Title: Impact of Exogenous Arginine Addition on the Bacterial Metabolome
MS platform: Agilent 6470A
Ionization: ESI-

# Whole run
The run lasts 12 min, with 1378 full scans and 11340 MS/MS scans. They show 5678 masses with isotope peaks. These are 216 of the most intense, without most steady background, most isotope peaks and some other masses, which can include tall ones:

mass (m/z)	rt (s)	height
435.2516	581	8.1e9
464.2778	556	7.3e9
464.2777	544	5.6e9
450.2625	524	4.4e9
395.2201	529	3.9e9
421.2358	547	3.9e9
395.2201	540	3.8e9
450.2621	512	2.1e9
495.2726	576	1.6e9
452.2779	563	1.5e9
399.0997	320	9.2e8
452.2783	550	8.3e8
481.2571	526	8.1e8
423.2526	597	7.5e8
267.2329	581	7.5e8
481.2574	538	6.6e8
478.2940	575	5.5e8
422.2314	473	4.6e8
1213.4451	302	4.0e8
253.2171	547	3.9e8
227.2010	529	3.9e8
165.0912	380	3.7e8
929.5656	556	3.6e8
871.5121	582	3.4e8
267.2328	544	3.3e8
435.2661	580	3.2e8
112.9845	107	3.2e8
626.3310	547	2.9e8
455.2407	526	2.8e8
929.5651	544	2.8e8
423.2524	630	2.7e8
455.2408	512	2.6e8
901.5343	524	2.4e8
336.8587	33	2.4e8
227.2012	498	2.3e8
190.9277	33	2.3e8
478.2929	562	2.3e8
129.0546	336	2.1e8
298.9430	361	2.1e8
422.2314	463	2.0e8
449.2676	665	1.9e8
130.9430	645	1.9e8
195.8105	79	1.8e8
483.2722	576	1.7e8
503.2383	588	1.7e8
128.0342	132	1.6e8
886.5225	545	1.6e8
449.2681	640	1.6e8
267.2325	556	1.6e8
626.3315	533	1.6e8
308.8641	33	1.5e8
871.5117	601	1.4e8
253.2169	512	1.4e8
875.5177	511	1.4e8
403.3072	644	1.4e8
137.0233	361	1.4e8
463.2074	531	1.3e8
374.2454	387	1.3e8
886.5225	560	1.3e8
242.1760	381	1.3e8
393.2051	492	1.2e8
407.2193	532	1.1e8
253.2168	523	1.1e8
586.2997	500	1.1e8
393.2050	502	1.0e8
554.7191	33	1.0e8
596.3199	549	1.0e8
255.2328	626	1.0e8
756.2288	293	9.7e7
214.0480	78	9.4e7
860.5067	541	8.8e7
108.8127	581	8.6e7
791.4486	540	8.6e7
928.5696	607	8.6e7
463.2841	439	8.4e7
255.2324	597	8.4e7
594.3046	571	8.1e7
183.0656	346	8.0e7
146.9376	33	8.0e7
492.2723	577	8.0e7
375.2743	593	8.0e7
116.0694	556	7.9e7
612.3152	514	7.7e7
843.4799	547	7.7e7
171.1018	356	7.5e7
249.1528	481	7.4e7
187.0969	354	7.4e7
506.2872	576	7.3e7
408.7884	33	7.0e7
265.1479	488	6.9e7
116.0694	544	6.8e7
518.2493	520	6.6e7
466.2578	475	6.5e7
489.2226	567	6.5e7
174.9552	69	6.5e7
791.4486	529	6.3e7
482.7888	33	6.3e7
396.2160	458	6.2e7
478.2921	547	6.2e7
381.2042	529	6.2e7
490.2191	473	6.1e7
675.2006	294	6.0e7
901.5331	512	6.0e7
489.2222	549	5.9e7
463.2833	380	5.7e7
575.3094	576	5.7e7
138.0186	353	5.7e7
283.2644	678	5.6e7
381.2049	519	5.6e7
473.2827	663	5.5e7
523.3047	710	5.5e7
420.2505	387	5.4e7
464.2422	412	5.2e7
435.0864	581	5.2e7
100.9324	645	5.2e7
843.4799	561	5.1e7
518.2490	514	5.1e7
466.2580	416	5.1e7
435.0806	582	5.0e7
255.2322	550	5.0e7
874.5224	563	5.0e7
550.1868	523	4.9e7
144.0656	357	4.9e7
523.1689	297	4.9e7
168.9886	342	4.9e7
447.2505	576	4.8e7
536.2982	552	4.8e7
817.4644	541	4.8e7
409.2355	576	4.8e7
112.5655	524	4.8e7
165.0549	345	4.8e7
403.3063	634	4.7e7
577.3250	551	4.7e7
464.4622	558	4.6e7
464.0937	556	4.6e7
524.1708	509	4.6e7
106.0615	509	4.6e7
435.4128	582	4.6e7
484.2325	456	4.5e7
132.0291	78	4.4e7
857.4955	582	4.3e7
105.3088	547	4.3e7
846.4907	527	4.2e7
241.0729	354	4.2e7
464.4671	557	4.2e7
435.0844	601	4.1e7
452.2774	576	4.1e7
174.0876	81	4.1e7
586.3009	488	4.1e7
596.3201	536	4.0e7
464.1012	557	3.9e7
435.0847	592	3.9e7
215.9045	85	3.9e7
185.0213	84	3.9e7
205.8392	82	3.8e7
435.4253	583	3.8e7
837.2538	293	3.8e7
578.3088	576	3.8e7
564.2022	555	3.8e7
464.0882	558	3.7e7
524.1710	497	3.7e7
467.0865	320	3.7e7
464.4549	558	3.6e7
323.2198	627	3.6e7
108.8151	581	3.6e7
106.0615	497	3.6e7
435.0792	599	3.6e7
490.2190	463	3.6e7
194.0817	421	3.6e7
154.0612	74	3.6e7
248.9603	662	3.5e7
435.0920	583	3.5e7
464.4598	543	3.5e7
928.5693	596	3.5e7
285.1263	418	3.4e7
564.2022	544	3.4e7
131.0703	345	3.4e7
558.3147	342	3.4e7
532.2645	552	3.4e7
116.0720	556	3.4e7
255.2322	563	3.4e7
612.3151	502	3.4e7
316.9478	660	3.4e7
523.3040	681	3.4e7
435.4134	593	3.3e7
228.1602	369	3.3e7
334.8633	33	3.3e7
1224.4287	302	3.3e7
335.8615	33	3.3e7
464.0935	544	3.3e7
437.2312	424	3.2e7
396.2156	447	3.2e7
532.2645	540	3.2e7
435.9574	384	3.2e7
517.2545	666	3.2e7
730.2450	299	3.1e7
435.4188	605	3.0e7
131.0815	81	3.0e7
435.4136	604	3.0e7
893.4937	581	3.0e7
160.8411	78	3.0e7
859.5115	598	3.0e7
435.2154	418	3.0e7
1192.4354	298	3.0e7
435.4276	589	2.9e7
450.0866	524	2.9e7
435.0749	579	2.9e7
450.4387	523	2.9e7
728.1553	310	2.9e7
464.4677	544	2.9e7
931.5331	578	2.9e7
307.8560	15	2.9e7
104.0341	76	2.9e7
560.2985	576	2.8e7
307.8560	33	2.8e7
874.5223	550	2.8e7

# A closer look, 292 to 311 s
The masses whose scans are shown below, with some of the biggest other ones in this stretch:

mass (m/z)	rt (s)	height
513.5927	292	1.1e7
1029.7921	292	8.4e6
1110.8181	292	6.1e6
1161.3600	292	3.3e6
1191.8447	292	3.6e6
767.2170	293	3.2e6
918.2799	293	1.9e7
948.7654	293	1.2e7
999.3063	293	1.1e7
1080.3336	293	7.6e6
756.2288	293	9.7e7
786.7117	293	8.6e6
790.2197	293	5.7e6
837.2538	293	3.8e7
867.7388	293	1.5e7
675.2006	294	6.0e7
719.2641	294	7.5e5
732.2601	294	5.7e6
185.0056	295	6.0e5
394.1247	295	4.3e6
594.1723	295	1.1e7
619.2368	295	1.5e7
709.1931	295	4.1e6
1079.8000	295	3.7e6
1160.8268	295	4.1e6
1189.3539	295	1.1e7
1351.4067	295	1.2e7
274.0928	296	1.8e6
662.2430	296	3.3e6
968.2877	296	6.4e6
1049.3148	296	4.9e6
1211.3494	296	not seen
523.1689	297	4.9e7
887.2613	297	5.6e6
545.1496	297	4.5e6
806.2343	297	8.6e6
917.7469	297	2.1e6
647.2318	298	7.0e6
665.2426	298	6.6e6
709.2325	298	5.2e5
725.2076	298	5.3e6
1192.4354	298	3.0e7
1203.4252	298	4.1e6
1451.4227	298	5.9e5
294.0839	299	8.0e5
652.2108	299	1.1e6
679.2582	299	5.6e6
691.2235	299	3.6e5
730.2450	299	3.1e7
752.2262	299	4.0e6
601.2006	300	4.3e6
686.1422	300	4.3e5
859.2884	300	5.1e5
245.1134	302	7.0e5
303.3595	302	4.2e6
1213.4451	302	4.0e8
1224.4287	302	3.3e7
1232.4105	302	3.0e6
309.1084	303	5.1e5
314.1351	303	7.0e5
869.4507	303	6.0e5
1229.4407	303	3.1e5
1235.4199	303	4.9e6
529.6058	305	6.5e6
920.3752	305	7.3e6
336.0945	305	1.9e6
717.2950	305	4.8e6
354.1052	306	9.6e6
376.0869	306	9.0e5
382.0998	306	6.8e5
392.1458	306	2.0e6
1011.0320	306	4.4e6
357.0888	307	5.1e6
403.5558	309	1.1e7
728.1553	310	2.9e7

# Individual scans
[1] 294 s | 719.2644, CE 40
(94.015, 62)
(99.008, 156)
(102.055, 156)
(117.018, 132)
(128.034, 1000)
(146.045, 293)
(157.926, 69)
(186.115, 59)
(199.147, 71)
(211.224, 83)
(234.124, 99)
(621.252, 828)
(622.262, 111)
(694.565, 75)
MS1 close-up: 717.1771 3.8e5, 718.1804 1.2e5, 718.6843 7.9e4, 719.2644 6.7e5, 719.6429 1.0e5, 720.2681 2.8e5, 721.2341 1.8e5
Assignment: Tentative formulas, best first: C34H43N2O15- 0.09. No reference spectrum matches.

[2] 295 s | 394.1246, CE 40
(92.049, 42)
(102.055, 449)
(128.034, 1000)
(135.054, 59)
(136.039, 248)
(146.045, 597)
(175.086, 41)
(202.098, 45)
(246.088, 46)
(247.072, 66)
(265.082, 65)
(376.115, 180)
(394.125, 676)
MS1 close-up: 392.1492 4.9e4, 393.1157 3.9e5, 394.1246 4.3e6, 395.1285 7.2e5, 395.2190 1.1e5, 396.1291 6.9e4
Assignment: C17H20N3O8-; most likely C17H21N3O8 as [M-H]-. No structure assigned. Confidence 0.99. Likely class: Carboxylic acids and derivatives.
Chance of each structure for C17H21N3O8 [M-H]-:
Nc1ccc(C(=O)NC(CCC(=O)O)C(=O)NC(CCC(=O)O)C(=O)O)cc1 (0.08)
Nc1ccc(C(=O)NC(CCC(=O)NC(CCC(=O)O)C(=O)O)C(=O)O)cc1 (in silico) (0.07)
not listed (0.85)
Peak assignments:
m/z 102.055 C4H8NO2-
m/z 128.034 C5H6NO3-
m/z 136.039 C7H6NO2-
m/z 146.045 C5H8NO4-
m/z 175.086 C10H11N2O-
m/z 202.098 C11H12N3O-
m/z 246.088 C12H12N3O3-
m/z 247.072 C12H11N2O4-
m/z 265.082 C12H13N2O5-
m/z 376.115 C17H18N3O7- (loss of H2O)
m/z 394.125 C17H20N3O8- precursor

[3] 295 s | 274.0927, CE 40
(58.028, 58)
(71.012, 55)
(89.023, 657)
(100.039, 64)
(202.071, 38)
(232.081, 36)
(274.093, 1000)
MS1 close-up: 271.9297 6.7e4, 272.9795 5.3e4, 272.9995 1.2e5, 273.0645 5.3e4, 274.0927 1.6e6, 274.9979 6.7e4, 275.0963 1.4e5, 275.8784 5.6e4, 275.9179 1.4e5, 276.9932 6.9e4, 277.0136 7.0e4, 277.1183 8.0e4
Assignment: Composition C11H16NO7-; not identified further. Confidence 1.00.
Peak assignments:
m/z 89.023 C3H5O3-
m/z 100.039 C4H6NO2-
m/z 202.071 C8H12NO5- (loss of C3H4O2)
m/z 232.081 C9H14NO6- (loss of C2H2O)
m/z 274.093 C11H16NO7- precursor

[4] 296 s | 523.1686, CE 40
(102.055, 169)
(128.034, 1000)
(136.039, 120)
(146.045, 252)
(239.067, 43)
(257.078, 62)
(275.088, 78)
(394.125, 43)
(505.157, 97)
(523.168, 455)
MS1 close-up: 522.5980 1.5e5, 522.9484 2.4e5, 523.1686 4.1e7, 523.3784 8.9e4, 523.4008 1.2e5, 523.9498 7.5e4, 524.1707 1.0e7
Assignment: C22H27N4O11-; most likely C22H28N4O11 as [M-H]-. No structure assigned. Confidence 0.93.
Chance of each structure for C22H28N4O11 [M-H]-:
Nc1ccc(C(=O)NC(CCC(=O)NC(CCC(=O)NC(CCC(=O)O)C(=O)O)C(=O)O)C(=O)O)cc1 (0.49)
Nc1ccc(C(=O)NC(CCC(=O)O)C(=O)NC(CCC(=O)O)C(=O)NC(CCC(=O)O)C(=O)O)cc1 (0.03)
not listed (0.48)
Peak assignments:
m/z 102.055 C4H8NO2-
m/z 128.034 C5H6NO3-
m/z 136.039 C7H6NO2-
m/z 146.045 C5H8NO4-
m/z 239.067 C10H11N2O5-
m/z 257.078 C10H13N2O6-
m/z 275.088 C10H15N2O7-
m/z 505.157 C22H25N4O10- (loss of H2O)
m/z 523.168 C22H27N4O11- precursor

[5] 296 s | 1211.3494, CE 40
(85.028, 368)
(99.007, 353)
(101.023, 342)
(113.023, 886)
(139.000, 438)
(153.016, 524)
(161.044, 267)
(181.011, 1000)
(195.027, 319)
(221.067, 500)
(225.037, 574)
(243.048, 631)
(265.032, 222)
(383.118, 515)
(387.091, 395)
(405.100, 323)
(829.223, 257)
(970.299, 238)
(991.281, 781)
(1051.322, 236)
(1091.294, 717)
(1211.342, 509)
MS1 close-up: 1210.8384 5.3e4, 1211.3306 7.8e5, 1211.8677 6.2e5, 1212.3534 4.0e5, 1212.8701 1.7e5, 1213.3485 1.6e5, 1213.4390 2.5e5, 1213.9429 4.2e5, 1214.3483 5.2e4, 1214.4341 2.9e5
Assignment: No confident formula. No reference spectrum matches.

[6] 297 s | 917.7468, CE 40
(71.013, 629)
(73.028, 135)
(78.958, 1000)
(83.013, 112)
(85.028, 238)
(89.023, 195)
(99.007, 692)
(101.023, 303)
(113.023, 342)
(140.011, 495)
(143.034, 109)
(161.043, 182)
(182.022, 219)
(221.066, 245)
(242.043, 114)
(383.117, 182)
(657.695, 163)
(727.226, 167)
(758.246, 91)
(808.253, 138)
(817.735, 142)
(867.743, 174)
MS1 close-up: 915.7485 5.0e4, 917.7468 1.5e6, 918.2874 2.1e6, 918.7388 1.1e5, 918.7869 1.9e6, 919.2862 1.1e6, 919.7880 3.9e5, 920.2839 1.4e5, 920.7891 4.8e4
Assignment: No confident formula. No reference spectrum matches. The spectrum may be mixed.

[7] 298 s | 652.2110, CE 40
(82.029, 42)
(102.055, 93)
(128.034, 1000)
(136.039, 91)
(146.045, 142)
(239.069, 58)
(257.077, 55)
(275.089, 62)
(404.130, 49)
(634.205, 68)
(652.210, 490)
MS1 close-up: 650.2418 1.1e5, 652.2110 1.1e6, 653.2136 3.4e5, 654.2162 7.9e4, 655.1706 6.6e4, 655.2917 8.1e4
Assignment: No confident formula. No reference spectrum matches.

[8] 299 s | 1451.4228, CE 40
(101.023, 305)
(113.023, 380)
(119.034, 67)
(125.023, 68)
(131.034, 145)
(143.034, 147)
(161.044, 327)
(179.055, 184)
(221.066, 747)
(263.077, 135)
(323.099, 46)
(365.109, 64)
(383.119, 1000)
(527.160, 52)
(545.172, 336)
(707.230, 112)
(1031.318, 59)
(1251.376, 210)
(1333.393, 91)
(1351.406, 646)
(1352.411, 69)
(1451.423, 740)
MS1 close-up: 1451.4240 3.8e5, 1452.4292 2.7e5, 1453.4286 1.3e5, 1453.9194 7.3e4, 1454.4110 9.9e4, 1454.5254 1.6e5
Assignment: No confident formula. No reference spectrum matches.

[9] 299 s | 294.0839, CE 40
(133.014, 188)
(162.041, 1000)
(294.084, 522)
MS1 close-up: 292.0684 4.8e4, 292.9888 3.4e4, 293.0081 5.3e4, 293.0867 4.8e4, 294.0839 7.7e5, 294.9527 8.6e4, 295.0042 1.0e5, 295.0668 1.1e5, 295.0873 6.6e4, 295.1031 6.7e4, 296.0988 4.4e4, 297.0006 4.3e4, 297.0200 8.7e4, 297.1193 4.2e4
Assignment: Composition C11H12N5O5-; not identified further. Confidence 1.00. Likely class: Purine nucleosides.
Peak assignments:
m/z 162.041 C6H4N5O-
m/z 294.084 C11H12N5O5- precursor

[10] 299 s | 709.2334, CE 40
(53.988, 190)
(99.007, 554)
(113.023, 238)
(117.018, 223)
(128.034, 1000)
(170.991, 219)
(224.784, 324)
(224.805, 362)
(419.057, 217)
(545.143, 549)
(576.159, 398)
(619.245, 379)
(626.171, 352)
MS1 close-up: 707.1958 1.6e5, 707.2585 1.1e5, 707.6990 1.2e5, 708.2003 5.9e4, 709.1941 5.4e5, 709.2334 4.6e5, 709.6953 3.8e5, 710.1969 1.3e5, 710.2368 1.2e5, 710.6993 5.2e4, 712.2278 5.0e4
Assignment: No confident formula. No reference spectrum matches. The spectrum may be mixed.

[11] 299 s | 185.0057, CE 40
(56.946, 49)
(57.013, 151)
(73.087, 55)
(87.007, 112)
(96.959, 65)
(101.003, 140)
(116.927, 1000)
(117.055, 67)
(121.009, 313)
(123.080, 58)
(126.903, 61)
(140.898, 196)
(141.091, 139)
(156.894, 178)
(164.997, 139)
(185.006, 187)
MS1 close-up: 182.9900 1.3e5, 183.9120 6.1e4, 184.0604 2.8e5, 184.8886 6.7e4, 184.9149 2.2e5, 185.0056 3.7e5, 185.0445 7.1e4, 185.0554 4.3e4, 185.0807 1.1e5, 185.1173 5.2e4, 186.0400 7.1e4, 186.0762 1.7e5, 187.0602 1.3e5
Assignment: No confident formula. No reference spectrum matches. The spectrum may be mixed.

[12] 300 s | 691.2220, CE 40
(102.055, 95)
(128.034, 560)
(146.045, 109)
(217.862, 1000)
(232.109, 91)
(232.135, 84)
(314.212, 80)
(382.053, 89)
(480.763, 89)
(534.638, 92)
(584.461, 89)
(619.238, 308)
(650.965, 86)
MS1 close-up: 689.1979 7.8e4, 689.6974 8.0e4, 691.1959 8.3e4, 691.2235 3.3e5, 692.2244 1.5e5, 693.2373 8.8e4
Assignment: No confident formula. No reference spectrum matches.

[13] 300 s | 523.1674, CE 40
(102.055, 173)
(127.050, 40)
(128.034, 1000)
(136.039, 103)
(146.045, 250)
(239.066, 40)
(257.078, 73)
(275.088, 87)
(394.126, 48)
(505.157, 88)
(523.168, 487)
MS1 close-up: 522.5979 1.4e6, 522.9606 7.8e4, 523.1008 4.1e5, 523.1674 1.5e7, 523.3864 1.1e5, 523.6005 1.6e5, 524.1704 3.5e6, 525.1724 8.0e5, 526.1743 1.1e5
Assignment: C22H27N4O11-; most likely C22H28N4O11 as [M-H]-. No structure assigned. Confidence 0.92.
Chance of each structure for C22H28N4O11 [M-H]-:
Nc1ccc(C(=O)NC(CCC(=O)NC(CCC(=O)NC(CCC(=O)O)C(=O)O)C(=O)O)C(=O)O)cc1 (0.49)
Nc1ccc(C(=O)NC(CCC(=O)O)C(=O)NC(CCC(=O)O)C(=O)NC(CCC(=O)O)C(=O)O)cc1 (0.03)
not listed (0.48)
Peak assignments:
m/z 102.055 C4H8NO2-
m/z 127.050 C5H7N2O2-
m/z 128.034 C5H6NO3-
m/z 136.039 C7H6NO2-
m/z 146.045 C5H8NO4-
m/z 239.066 C10H11N2O5-
m/z 257.078 C10H13N2O6-
m/z 275.088 C10H15N2O7-
m/z 505.157 C22H25N4O10- (loss of H2O)
m/z 523.168 C22H27N4O11- precursor

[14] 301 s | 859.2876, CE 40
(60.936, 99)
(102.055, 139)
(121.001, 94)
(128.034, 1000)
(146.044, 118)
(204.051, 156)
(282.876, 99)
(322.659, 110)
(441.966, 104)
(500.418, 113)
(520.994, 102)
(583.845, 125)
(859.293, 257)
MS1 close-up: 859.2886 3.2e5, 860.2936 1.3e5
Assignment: No confident formula. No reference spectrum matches.

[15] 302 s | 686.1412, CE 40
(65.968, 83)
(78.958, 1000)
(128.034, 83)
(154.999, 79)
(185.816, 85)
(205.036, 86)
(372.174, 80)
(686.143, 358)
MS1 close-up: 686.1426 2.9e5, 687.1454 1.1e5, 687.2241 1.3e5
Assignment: 3'-Dephosphocoenzyme A, CC(C)(COP(=O)(O)OP(=O)(O)OCC1OC(n2cnc3c(N)ncnc32)C(O)C1O)C(O)C(=O)NCCC(=O)NCCS; C21H35N7O13P2S, [M-H]-. No standard was run. Confidence 0.90. Likely class: Purine nucleotides. This scan alone may not settle the call.
Chance of each structure for C21H35N7O13P2S [M-H]-:
3'-Dephosphocoenzyme A, CC(C)(COP(=O)(O)OP(=O)(O)OCC1OC(n2cnc3c(N)ncnc32)C(O)C1O)C(O)C(=O)NCCC(=O)NCCS (0.90)
not listed (0.10)
Peak assignments:
m/z 78.958 O3P- metaphosphate
m/z 128.034 C5H6NO3-
m/z 686.143 C21H34N7O13P2S- precursor

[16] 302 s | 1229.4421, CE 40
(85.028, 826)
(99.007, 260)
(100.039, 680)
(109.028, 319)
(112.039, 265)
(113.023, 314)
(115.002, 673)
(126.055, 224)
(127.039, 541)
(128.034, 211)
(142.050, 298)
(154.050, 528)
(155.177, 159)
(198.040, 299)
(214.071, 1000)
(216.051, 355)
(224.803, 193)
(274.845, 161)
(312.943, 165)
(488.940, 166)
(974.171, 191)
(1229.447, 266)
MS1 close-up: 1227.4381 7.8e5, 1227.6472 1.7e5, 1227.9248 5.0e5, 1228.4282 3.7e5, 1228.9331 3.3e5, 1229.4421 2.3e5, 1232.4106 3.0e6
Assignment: No confident formula. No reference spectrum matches. The spectrum may be mixed.

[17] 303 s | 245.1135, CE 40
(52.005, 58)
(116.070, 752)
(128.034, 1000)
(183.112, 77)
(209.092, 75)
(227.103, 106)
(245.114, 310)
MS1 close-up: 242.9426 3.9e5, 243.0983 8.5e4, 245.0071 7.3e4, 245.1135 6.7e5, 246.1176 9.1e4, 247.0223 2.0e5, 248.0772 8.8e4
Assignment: Composition C10H17N2O5-; not identified further. Confidence 1.00. Likely class: Carboxylic acids and derivatives.
Peak assignments:
m/z 116.070 C5H10NO2-
m/z 128.034 C5H6NO3-
m/z 183.112 C9H15N2O2- (loss of CH2O3)
m/z 209.092 C10H13N2O3- (loss of 2 H2O)
m/z 227.103 C10H15N2O4- (loss of H2O)
m/z 245.114 C10H17N2O5- precursor

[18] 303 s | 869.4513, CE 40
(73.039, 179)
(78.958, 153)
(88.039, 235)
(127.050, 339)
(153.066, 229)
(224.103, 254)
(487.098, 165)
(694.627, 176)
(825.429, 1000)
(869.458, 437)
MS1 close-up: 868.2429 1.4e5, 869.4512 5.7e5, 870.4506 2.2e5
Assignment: No confident formula. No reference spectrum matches.

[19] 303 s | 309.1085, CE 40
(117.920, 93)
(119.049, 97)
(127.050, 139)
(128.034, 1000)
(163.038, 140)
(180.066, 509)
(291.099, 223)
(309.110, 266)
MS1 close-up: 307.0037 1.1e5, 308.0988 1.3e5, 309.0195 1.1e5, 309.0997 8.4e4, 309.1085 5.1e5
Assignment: Putatively Glutamyltyrosine (C14H18N2O6, [M-H]-): NC(CCC(O)=NC(Cc1ccc(O)cc1)C(=O)O)C(=O)O. Class: Organic acids and derivatives / Carboxylic acids and derivatives.
Peak assignments:
m/z 119.049 C8H7O-
m/z 127.050 C5H7N2O2-
m/z 128.034 C5H6NO3-
m/z 163.038 C9H7O3- (*C(Cc1ccc(O)cc1)C(=O)O)
m/z 180.066 C9H10NO3-
m/z 291.099 C14H15N2O5- (loss of H2O)
m/z 309.110 C14H17N2O6- precursor

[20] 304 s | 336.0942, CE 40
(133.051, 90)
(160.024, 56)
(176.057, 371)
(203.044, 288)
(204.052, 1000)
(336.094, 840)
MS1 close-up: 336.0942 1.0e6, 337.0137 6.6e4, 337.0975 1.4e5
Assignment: C13H14N5O6-; most likely C13H15N5O6 as [M-H]-. No structure assigned. Confidence 0.98.
Peak assignments:
m/z 133.051 C6H5N4-
m/z 160.024 C5H6NO5-
m/z 176.057 C7H6N5O-
m/z 204.052 C8H6N5O2-
m/z 336.094 C13H14N5O6- precursor

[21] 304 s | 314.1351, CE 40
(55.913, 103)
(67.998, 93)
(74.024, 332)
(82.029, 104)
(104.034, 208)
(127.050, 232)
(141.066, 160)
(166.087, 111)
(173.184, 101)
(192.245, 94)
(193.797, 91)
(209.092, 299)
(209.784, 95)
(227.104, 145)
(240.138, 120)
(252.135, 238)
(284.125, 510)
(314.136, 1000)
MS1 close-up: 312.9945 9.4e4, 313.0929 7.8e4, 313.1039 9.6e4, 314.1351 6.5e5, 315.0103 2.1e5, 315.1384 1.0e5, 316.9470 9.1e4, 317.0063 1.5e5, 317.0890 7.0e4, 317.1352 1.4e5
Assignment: C13H20N3O6-; most likely C13H21N3O6 as [M-H]-. No structure assigned. Confidence 0.96. Likely class: Polypeptides.
Chance of each structure for C13H21N3O6 [M-H]-:
CC(C)C(NC(=O)C1CCC(=O)N1)C(=O)NC(CO)C(=O)O (in silico) (0.17)
not listed (0.83)
Peak assignments:
m/z 74.024 C2H4NO2-
m/z 82.029 C4H4NO-
m/z 104.034 C3H6NO3-
m/z 127.050 C5H7N2O2-
m/z 141.066 C6H9N2O2-
m/z 166.087 C9H12NO2-
m/z 209.092 C10H13N2O3-
m/z 227.104 C10H15N2O4- (loss of C3H5NO2)
m/z 252.135 C12H18N3O3- (loss of CH2O3)
m/z 284.125 C12H18N3O5- (loss of CH2O)
m/z 314.136 C13H20N3O6- precursor

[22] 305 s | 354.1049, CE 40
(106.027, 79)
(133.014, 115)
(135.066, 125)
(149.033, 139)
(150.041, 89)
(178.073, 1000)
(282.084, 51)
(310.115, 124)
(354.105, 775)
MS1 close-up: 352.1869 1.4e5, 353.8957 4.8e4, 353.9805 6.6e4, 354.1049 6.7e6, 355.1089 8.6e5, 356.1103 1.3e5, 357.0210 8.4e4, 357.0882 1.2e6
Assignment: C13H16N5O7-; most likely C13H17N5O7 as [M-H]-. No structure assigned. Confidence 1.00. Likely class: Purine nucleosides.
Chance of each structure for C13H17N5O7 [M-H]-:
CC(Nc1nc(O)c2ncn(C3OC(CO)C(O)C3O)c2n1)C(=O)O (0.17)
CC(C(=O)O)C12N=CN(C3OC(CO)C(O)C3O)C1=NC(=N)NC2=O (0.03)
not listed (0.80)
Peak assignments:
m/z 149.033 C5H3N5O-•
m/z 150.041 C5H4N5O-
m/z 178.073 C7H8N5O-
m/z 310.115 C12H16N5O5- (loss of CO2)
m/z 354.105 C13H16N5O7- precursor

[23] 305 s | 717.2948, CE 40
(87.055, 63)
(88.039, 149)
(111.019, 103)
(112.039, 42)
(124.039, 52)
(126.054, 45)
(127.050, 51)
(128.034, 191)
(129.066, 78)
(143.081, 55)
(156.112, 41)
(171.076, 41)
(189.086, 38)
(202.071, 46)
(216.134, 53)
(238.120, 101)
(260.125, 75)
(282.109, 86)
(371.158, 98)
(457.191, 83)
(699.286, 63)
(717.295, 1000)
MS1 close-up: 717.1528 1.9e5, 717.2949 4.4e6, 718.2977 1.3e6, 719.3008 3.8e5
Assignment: C29H45N6O15-; most likely C29H46N6O15 as [M-H]-. No structure assigned. Confidence 0.92.
Peak assignments:
m/z 88.039 C3H6NO2-
m/z 111.019 C4H3N2O2-
m/z 124.039 C4H4N4O-•
m/z 126.054 C4H6N4O-•
m/z 127.050 C5H7N2O2-
m/z 128.034 C5H6NO3-
m/z 129.066 C5H9N2O2-
m/z 171.076 C7H11N2O3-
m/z 189.086 C7H13N2O4-
m/z 202.071 C8H12NO5-
m/z 216.134 C9H18N3O3-
m/z 717.295 C29H45N6O15- precursor

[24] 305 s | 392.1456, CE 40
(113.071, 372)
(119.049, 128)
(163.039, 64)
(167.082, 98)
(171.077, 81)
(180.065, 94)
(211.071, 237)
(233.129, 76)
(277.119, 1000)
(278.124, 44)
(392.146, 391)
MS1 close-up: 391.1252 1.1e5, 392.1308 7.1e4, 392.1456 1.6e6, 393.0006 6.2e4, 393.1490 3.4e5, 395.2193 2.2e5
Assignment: C18H22N3O7-; most likely C18H23N3O7 as [M-H]-. No structure assigned. Confidence 0.99.
Chance of each structure for C18H23N3O7 [M-H]-:
Asp-Pro-Tyr, NC(CC(=O)O)C(=O)N1CCCC1C(=O)NC(Cc1ccc(O)cc1)C(=O)O (0.44)
not listed (0.56)
Peak assignments:
m/z 113.071 C5H9N2O-
m/z 119.049 C8H7O-
m/z 163.039 C9H7O3-
m/z 167.082 C8H11N2O2-
m/z 171.077 C7H11N2O3-
m/z 180.065 C9H10NO3-
m/z 211.071 C9H11N2O4-
m/z 233.129 C13H17N2O2-
m/z 277.119 C14H17N2O4-
m/z 392.146 C18H22N3O7- precursor

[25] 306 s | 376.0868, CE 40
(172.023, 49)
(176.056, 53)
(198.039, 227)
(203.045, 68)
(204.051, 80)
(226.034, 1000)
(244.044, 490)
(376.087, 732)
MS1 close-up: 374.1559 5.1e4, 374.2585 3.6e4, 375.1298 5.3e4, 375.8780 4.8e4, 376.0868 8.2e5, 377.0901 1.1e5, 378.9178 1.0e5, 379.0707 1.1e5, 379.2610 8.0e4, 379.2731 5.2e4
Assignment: Appears at about the same time as scan 22, and together they fit one molecule, C13H17N5O7, as [M-H]- there and [M+Na-2H]- here. That would make the ion C13H15N5NaO7-.
Peak assignments:
m/z 203.045 C10H7N2O3-
m/z 376.087 C13H15N5NaO7- precursor

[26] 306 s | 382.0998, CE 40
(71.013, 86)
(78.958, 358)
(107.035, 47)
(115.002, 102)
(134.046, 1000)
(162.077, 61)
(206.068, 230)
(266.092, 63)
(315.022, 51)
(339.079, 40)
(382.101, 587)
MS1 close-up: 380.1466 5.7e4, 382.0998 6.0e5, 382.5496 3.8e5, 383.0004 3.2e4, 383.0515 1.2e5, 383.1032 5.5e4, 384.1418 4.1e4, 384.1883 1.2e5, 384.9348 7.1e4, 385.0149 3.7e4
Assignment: Elutes with scan 20, and together they fit one molecule, C13H15N5O6, as [M-H]- there and [M+HCOO]- here. Without that clue: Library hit: S-N6-succinyladenosine; C14H17N5O8; [M-H]-; O=C(O)CC(Nc1ncnc2c1ncn2C1OC(CO)C(O)C1O)C(=O)O. Isomers are not excluded.
Peak assignments:
m/z 71.013 C3H3O2-
m/z 115.002 C4H3O4- (*C(CC(=O)O)C(=O)O)
m/z 162.077 C7H8N5-
m/z 206.068 C8H8N5O2-
m/z 382.101 C14H16N5O8- precursor

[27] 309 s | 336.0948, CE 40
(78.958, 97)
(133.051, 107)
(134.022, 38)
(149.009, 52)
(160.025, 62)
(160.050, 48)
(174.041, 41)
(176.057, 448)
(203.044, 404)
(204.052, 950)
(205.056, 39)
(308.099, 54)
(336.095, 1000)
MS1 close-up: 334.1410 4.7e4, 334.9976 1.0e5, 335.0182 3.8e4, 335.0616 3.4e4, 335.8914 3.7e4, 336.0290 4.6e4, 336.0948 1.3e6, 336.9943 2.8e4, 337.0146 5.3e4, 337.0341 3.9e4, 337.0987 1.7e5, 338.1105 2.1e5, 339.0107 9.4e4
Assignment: C13H14N5O6-; most likely C13H15N5O6 as [M-H]-. No structure assigned. Confidence 0.97.
Peak assignments:
m/z 133.051 C6H5N4-
m/z 160.050 C8H6N3O-
m/z 174.041 C7H4N5O-
m/z 176.057 C7H6N5O-
m/z 203.044 C10H7N2O3-
m/z 204.052 C8H6N5O2-
m/z 308.099 C12H14N5O5- (loss of CO)
m/z 336.095 C13H14N5O6- precursor

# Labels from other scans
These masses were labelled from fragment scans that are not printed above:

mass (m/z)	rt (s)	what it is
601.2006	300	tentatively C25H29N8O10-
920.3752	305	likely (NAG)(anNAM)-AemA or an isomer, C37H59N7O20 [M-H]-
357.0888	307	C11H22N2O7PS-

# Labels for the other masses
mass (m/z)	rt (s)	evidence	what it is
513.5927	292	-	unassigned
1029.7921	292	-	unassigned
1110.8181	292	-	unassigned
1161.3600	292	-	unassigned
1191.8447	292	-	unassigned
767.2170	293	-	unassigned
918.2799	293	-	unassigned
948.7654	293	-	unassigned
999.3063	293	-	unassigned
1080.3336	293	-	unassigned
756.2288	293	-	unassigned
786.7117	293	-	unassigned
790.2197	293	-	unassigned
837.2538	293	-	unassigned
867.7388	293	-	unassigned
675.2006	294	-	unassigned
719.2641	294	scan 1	unassigned
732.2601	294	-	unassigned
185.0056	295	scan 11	unassigned
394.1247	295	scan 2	probably C17H21N3O8 [M-H]-
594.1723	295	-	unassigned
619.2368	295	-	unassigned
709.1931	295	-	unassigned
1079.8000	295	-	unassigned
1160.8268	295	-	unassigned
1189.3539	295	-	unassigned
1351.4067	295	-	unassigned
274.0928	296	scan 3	C11H16NO7-
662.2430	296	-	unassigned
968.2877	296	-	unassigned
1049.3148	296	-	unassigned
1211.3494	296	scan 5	unassigned
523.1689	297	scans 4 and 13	probably C22H28N4O11 [M-H]-
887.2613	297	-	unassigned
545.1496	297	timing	probably [M+Na-2H]- of the molecule that gives 523.1689 (C22H28N4O11)
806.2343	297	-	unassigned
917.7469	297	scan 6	unassigned
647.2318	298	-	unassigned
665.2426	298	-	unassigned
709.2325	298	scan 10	unassigned
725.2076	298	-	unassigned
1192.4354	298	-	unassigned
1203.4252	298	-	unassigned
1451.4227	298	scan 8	unassigned
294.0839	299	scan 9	C11H12N5O5-
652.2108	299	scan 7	unassigned
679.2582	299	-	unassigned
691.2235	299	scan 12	unassigned
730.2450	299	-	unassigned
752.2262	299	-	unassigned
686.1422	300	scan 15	likely 3'-Dephosphocoenzyme A, C21H35N7O13P2S [M-H]-
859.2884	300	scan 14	unassigned
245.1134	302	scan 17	C10H17N2O5-
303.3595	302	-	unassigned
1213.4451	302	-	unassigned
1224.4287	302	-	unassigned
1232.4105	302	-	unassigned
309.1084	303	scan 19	putatively Glutamyltyrosine, C14H18N2O6 [M-H]-
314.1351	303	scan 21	probably C13H21N3O6 [M-H]-
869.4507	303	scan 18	unassigned
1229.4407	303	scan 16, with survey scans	probably an isotope peak of 1228.9344
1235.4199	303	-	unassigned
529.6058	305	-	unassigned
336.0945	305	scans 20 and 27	probably C13H15N5O6 [M-H]-
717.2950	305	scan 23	probably C29H46N6O15 [M-H]-
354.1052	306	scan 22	probably C13H17N5O7 [M-H]-
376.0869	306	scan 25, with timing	probably [M+Na-2H]- of the molecule that gives 354.1052 (C13H17N5O7)
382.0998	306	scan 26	putatively S-N6-succinyladenosine, C14H17N5O8 [M-H]-
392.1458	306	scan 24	probably C18H23N3O7 [M-H]-
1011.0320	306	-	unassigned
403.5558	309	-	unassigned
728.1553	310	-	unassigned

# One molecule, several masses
- At 297 s, 2 masses probably come from one molecule, C22H28N4O11: 523.1689 [M-H]- and 545.1496 [M+Na-2H]-.
- At 306 s, 2 masses probably come from one molecule, C13H17N5O7: 354.1052 [M-H]- and 376.0869 [M+Na-2H]-.